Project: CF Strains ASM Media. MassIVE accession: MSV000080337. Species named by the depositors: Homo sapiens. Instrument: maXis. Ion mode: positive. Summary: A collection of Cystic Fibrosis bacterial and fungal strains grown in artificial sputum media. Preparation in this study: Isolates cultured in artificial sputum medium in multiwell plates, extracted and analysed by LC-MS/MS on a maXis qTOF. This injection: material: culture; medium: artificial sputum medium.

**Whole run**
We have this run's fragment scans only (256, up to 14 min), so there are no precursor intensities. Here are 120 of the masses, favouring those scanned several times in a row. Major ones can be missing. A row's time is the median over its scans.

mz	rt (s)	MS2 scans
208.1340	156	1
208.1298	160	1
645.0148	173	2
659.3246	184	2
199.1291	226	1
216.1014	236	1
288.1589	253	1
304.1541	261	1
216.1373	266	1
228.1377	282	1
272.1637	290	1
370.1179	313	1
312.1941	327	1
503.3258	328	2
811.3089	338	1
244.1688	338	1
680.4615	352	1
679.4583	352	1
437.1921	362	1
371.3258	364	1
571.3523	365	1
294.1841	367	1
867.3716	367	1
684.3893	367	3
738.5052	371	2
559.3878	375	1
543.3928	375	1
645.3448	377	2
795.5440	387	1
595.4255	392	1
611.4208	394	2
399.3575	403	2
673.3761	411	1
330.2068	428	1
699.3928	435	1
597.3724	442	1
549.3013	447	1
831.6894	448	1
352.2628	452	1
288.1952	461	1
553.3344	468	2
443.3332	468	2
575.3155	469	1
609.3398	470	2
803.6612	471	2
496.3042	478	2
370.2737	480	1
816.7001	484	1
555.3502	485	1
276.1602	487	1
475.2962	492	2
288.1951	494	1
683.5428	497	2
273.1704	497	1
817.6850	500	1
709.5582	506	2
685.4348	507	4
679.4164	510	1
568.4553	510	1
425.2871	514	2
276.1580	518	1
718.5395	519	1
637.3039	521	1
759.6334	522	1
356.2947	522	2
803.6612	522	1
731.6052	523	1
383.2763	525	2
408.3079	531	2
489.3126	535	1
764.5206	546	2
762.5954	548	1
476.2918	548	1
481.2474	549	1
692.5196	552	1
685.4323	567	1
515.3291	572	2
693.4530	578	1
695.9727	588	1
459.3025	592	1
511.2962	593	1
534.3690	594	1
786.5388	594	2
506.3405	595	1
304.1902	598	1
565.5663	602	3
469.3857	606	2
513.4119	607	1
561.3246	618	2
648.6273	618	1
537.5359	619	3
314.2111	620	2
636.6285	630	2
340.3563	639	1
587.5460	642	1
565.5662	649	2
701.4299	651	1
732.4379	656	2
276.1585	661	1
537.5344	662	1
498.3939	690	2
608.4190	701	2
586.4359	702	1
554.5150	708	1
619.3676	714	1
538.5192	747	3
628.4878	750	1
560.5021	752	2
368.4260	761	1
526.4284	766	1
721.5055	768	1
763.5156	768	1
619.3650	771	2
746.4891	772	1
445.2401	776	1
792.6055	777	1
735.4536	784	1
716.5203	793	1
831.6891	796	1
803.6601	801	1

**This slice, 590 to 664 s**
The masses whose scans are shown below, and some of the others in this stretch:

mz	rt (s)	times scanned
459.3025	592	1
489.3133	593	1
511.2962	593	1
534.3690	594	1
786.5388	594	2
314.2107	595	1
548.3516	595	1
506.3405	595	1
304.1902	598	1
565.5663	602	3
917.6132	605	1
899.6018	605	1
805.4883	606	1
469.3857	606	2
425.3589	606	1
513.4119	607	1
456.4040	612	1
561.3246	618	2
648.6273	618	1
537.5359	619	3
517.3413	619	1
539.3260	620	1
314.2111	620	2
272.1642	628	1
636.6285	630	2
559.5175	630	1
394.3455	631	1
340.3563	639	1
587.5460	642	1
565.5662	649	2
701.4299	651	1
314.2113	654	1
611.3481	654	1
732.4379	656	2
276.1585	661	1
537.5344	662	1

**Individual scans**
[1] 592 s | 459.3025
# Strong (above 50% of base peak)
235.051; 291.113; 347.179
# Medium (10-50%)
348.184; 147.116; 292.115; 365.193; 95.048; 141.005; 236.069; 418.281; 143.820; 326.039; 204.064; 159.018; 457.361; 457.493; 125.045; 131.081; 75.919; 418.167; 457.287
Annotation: C28H44O3P+; most likely C28H43O3P as [M+H]+. No structure assigned. Likely class: Benzene and substituted derivatives. This scan alone may not settle the call.
Possible structures for C28H43O3P [M+H]+ (probability):
bis(2,4-ditert-butylphenyl) hydrogen phosphite, CC(C)(C)c1ccc(OP(O)Oc2ccc(C(C)(C)C)cc2C(C)(C)C)c(C(C)(C)C)c1 (0.44)
bis(3,5-ditert-butylphenyl) hydrogen phosphite, CC(C)(C)c1cc(OP(O)Oc2cc(C(C)(C)C)cc(C(C)(C)C)c2)cc(C(C)(C)C)c1 (0.03)
bis(3,4-ditert-butylphenyl) hydrogen phosphite, CC(C)(C)c1ccc(OP(O)Oc2ccc(C(C)(C)C)c(C(C)(C)C)c2)cc1C(C)(C)C (0.03)
none of these (0.50)
Peaks:
347.179 = C20H28O3P+
291.113 = C16H20O3P+
235.051 = C12H12O3P+
147.116 = C11H15+

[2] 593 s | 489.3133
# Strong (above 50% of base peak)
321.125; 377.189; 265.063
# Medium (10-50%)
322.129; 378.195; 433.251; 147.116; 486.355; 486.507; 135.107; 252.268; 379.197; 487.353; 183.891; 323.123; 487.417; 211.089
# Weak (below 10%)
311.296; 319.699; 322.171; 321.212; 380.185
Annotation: Ion formula probably C29H46O4P+.
Peaks:
433.251 = C25H38O4P+ (loss of C4H8)
377.189 = C21H30O4P+
321.125 = C17H22O4P+
147.116 = C11H15+

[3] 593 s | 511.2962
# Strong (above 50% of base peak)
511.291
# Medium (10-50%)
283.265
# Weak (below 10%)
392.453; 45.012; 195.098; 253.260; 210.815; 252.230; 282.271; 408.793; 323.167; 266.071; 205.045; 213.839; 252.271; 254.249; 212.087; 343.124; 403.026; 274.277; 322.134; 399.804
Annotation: Ion formula probably C29H45NaO4P+. Another ion of the same compound would help confirm this.

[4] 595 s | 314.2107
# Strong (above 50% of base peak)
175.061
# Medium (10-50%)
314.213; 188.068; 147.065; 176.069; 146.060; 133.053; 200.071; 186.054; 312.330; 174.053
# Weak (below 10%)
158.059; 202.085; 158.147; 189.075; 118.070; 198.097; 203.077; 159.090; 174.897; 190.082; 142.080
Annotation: C20H28NO2+; most likely C20H27NO2 as [M+H]+. No structure assigned. Some main peaks are unassigned, so the spectrum may be mixed.

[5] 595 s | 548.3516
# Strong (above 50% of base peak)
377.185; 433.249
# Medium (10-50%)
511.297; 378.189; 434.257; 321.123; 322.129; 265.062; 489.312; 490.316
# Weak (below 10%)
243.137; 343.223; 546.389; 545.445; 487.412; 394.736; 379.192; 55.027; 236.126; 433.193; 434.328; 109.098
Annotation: No formula scored well. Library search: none.

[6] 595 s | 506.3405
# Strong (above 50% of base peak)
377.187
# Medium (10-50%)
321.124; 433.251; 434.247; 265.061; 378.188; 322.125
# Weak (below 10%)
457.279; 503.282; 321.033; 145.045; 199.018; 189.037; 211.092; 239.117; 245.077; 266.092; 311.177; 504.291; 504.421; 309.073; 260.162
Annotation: Ion formula probably C29H49NO4P+. Another ion of the same compound would help confirm this.
Peaks:
434.247 = C24H37NO4P+ (loss of C5H12)
433.251 = C25H38O4P+ (loss of C4H11N)
377.187 = C21H30O4P+
321.124 = C17H22O4P+
311.177 = C17H28O3P+
265.061 = C13H14O4P+

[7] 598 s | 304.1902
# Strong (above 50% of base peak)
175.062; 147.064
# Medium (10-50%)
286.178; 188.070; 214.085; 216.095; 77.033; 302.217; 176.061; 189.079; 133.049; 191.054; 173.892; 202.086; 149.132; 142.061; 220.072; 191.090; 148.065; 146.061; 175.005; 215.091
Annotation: Ion formula C18H26NO3+; adduct and structure open. Some main peaks are unassigned, so the spectrum may be mixed.

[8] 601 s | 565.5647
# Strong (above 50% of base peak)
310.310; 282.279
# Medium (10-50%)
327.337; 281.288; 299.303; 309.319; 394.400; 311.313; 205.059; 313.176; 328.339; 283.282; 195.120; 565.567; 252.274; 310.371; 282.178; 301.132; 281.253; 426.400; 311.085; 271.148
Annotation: Ion formula probably C36H73N2O2+. This scan alone may not settle the call. Some main peaks are unassigned, so the spectrum may be mixed.

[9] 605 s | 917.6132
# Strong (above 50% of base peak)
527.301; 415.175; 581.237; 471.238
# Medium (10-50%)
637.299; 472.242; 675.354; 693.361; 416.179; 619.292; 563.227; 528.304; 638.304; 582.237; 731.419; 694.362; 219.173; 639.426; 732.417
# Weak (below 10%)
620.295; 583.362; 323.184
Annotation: [M+H]+ of C56H84O10; best candidate, uncertain: CC(C)(C)c1cc(CCC(=O)OCC(CO)(COC(=O)CCc2cc(C(C)(C)C)c(O)c(C(C)(C)C)c2)COC(=O)CCc2cc(C(C)(C)C)c(O)c(C(C)(C)C)c2)cc(C(C)(C)C)c1O. This scan alone may not settle the call.
Possible structures for C56H84O10 [M+H]+ (probability):
CC(C)(C)c1cc(CCC(=O)OCC(CO)(COC(=O)CCc2cc(C(C)(C)C)c(O)c(C(C)(C)C)c2)COC(=O)CCc2cc(C(C)(C)C)c(O)c(C(C)(C)C)c2)cc(C(C)(C)C)c1O (0.67)
none of these (0.33)
Peaks:
731.419 = C44H59O9+
693.361 = C40H53O10+
675.354 = C40H51O9+
639.426 = C39H59O7+
637.299 = C36H45O10+
619.292 = C36H43O9+
583.362 = C35H51O7+
581.237 = C32H37O10+
563.227 = C32H35O9+
527.301 = C31H43O7+
471.238 = C27H35O7+
415.175 = C23H27O7+
323.184 = C18H27O5+
219.173 = C15H23O+

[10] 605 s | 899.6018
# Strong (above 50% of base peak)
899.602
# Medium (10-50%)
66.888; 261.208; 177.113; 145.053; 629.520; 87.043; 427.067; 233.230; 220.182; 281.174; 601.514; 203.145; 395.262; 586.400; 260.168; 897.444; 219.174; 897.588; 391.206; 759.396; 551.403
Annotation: Ion formula probably C56H83O9+. Another ion of the same compound would help confirm this.

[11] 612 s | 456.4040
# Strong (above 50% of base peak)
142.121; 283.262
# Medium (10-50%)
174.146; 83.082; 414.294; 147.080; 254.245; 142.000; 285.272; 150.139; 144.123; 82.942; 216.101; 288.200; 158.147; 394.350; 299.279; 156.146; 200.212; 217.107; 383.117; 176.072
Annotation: Ion formula probably C27H54NO4+.

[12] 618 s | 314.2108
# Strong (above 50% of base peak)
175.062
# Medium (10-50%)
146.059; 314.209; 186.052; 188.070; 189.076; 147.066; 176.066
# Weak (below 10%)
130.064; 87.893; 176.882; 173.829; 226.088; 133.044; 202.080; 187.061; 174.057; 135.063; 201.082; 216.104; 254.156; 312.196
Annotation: C20H28NO2+; most likely C20H27NO2 as [M+H]+. No structure assigned.
Peaks:
314.209 = precursor
254.156 = C17H20NO+ (loss of C3H8O)
216.104 = C13H14NO2+ (loss of C7H14)
188.070 = C11H10NO2+
146.059 = C9H8NO+
130.064 = C9H8N+

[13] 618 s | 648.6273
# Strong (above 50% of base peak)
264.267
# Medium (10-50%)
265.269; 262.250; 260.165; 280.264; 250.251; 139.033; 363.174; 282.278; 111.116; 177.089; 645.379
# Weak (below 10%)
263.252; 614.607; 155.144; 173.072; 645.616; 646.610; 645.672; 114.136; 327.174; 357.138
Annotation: [M+H]+ of Cer 18:1;O2/24:1, C42H81NO3 (rule-based lipid annotation).
Peaks:
282.278 = C18H36NO+
280.264 = C18H34NO+
264.267 = C18H34N+
250.251 = C17H32N+
155.144 = C10H19O+
111.116 = C8H15+

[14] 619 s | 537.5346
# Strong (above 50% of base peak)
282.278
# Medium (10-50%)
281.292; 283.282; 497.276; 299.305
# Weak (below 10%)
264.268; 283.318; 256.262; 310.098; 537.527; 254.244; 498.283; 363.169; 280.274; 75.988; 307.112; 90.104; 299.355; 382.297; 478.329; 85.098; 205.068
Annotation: C34H69N2O2+; most likely C34H68N2O2 as [M+H]+. No structure assigned.
Possible structures for C34H68N2O2 [M+H]+ (probability):
N-[2-(hexadecanoylamino)ethyl]hexadecanamide, CCCCCCCCCCCCCCCC(=O)NCCNC(=O)CCCCCCCCCCCCCCC (0.32)
2-hexyl-N-[2-(2-hexyldecanoylamino)ethyl]decanamide, CCCCCCCCC(CCCCCC)C(=O)NCCNC(=O)C(CCCCCC)CCCCCCCC (0.04)
none of these (0.64)
Peaks:
299.305 = C18H39N2O+
282.278 = C18H36NO+
264.268 = C18H34N+
256.262 = C16H34NO+

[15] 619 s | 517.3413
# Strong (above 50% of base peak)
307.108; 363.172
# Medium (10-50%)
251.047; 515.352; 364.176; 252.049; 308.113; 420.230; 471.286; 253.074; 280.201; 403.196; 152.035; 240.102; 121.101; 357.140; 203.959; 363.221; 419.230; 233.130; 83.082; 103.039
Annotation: Ion formula C31H50O4P+; adduct and structure open. This scan alone may not settle the call.

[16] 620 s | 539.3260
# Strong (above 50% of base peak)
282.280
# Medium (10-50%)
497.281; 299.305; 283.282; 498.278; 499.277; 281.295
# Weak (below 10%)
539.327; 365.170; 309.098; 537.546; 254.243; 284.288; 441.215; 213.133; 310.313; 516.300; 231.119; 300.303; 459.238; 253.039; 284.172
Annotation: Ion formula probably C31H49NaO4P+. Another ion of the same compound would help confirm this. Some main peaks are unassigned, so the spectrum may be mixed.

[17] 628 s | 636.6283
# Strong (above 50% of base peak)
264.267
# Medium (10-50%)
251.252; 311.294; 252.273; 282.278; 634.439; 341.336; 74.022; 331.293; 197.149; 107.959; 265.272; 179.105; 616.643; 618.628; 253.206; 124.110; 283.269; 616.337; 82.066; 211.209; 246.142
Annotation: Lipid: Cer 18:1;O2/23:0 (C41H81NO3, [M+H]+).
Peaks:
311.294 = C20H39O2+
282.278 = C18H36NO+
264.267 = C18H34N+
82.066 = C5H8N+

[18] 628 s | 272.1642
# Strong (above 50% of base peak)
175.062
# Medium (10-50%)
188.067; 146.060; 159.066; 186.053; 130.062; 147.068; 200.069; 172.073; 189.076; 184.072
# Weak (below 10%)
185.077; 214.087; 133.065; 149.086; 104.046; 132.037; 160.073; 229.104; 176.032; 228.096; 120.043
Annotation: C17H22NO2+; most likely C17H21NO2 as [M+H]+. No structure assigned.
Peaks:
214.087 = C13H12NO2+ (loss of C4H10)
200.069 = C12H10NO2+ (loss of C5H12)
146.060 = C9H8NO+
133.065 = C9H9O+

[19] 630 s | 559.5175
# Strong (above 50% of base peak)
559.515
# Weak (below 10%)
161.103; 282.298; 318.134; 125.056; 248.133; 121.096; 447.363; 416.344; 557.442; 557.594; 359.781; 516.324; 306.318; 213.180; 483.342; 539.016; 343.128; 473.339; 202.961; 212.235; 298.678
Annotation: Ion formula C34H68N2NaO2+; adduct and structure open. Another ion of the same compound would help confirm this.

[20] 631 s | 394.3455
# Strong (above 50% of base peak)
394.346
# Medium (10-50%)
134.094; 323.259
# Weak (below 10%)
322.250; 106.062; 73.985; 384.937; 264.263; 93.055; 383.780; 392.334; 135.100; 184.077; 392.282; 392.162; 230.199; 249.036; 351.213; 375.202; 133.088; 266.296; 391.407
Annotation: Ion formula probably C28H44N+.

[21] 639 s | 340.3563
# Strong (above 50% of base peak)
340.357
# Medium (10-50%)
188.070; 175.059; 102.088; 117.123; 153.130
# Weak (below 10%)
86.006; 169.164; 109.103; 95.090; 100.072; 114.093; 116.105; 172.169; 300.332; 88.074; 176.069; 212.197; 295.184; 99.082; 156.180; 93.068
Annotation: Ion formula probably C22H46NO+. This scan alone may not settle the call.

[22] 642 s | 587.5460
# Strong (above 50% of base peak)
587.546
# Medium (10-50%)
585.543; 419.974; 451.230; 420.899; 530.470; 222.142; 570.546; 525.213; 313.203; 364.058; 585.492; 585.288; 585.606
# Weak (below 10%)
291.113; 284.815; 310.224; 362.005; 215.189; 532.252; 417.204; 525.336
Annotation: Ion formula C36H72N2NaO2+; adduct and structure open. Another ion of the same compound would help confirm this.

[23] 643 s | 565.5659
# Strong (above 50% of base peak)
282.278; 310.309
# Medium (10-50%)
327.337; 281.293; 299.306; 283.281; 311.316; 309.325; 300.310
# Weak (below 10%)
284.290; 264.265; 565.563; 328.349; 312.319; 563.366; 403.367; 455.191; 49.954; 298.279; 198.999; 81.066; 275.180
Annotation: [M+H]+ of C36H72N2O2; probably N-[2-(hexadecanoylamino)ethyl]octadecanamide, CCCCCCCCCCCCCCCCCC(=O)NCCNC(=O)CCCCCCCCCCCCCCC or a near isomer. Likely class: Fatty Acyls. This scan alone may not settle the call.
Peaks:
565.563 = precursor
327.337 = C20H43N2O+
310.309 = C20H40NO+
309.325 = C20H41N2+
299.306 = C18H39N2O+
282.278 = C18H36NO+

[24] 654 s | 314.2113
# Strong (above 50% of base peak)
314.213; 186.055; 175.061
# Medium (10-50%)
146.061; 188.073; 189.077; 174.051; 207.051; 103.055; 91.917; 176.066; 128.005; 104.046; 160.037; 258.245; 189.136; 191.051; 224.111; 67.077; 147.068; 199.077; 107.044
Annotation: C20H28NO2+; most likely C20H27NO2 as [M+H]+. No structure assigned. Some main peaks are unassigned, so the spectrum may be mixed.

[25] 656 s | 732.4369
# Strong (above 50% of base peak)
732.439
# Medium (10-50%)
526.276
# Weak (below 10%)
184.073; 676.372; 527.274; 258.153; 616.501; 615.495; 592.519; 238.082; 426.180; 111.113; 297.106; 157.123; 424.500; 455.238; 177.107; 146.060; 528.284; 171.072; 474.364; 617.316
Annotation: Mass differences fit C4H8 to 676.372. Low-mass fragments fit 157.123 C9H17O2+. No formula scored well. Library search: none.

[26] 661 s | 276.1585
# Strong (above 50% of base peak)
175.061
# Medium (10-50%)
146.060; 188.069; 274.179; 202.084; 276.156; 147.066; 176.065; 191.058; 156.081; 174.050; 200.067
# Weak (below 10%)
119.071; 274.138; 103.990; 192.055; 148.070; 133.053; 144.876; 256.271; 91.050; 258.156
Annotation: C16H22NO3+; most likely C16H21NO3 as [M+H]+. No structure assigned.

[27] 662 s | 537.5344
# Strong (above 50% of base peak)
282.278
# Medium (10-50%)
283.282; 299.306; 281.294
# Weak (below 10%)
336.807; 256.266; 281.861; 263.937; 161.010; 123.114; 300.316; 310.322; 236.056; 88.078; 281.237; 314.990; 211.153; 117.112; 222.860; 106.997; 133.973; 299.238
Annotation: Ion formula probably C34H69N2O2+.
Possible structures for C34H68N2O2 [M+H]+ (probability):
N-[2-(hexadecanoylamino)ethyl]hexadecanamide, CCCCCCCCCCCCCCCC(=O)NCCNC(=O)CCCCCCCCCCCCCCC (0.20)
2-hexyl-N-[2-(2-hexyldecanoylamino)ethyl]decanamide, CCCCCCCCC(CCCCCC)C(=O)NCCNC(=O)C(CCCCCC)CCCCCCCC (0.04)
none of these (0.76)
Peaks:
299.306 = C18H39N2O+
282.278 = C18H36NO+
281.294 = C18H37N2+

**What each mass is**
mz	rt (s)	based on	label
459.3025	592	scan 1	probably C28H43O3P [M+H]+
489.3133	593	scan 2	tentatively C29H46O4P+
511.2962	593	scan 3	tentatively C29H45NaO4P+
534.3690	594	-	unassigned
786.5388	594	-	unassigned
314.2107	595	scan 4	probably C20H27NO2 [M+H]+ (the spectrum may be mixed)
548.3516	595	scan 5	unassigned
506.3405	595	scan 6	tentatively C29H49NO4P+
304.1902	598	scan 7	probably C18H26NO3+ (the spectrum may be mixed)
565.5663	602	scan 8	tentatively C36H73N2O2+ (the spectrum may be mixed)
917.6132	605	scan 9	tentatively CC(C)(C)c1cc(CCC(=O)OCC(CO)(COC(=O)CCc2cc(C(C)(C)C)c(O)c(C(C)(C)C)c2)COC(=O)CCc2cc(C(C)(C)C)c(O)c(C(C)(C)C)c2)cc(C(C)(C)C)c1O, C56H84O10 [M+H]+, usually a lab contaminant
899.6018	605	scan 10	tentatively C56H83O9+
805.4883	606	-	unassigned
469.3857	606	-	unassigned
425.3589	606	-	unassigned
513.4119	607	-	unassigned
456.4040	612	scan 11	tentatively C27H54NO4+
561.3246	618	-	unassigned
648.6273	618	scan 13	Cer 18:1;O2/24:1, C42H81NO3 [M+H]+
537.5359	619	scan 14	probably C34H68N2O2 [M+H]+
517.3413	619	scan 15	probably C31H50O4P+
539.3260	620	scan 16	tentatively C31H49NaO4P+ (the spectrum may be mixed)
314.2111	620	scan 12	probably C20H27NO2 [M+H]+
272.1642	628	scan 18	probably C17H21NO2 [M+H]+
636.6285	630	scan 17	Cer 18:1;O2/23:0, C41H81NO3 [M+H]+
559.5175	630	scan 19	probably C34H68N2NaO2+
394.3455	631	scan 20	tentatively C28H44N+
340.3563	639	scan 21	tentatively C22H46NO+
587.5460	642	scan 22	probably C36H72N2NaO2+
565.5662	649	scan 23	likely N-[2-(hexadecanoylamino)ethyl]octadecanamide or an isomer, C36H72N2O2 [M+H]+, usually a lab contaminant
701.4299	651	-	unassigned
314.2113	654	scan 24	probably C20H27NO2 [M+H]+ (the spectrum may be mixed)
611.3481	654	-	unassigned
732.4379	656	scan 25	unassigned
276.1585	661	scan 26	probably C16H21NO3 [M+H]+
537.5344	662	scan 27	tentatively C34H69N2O2+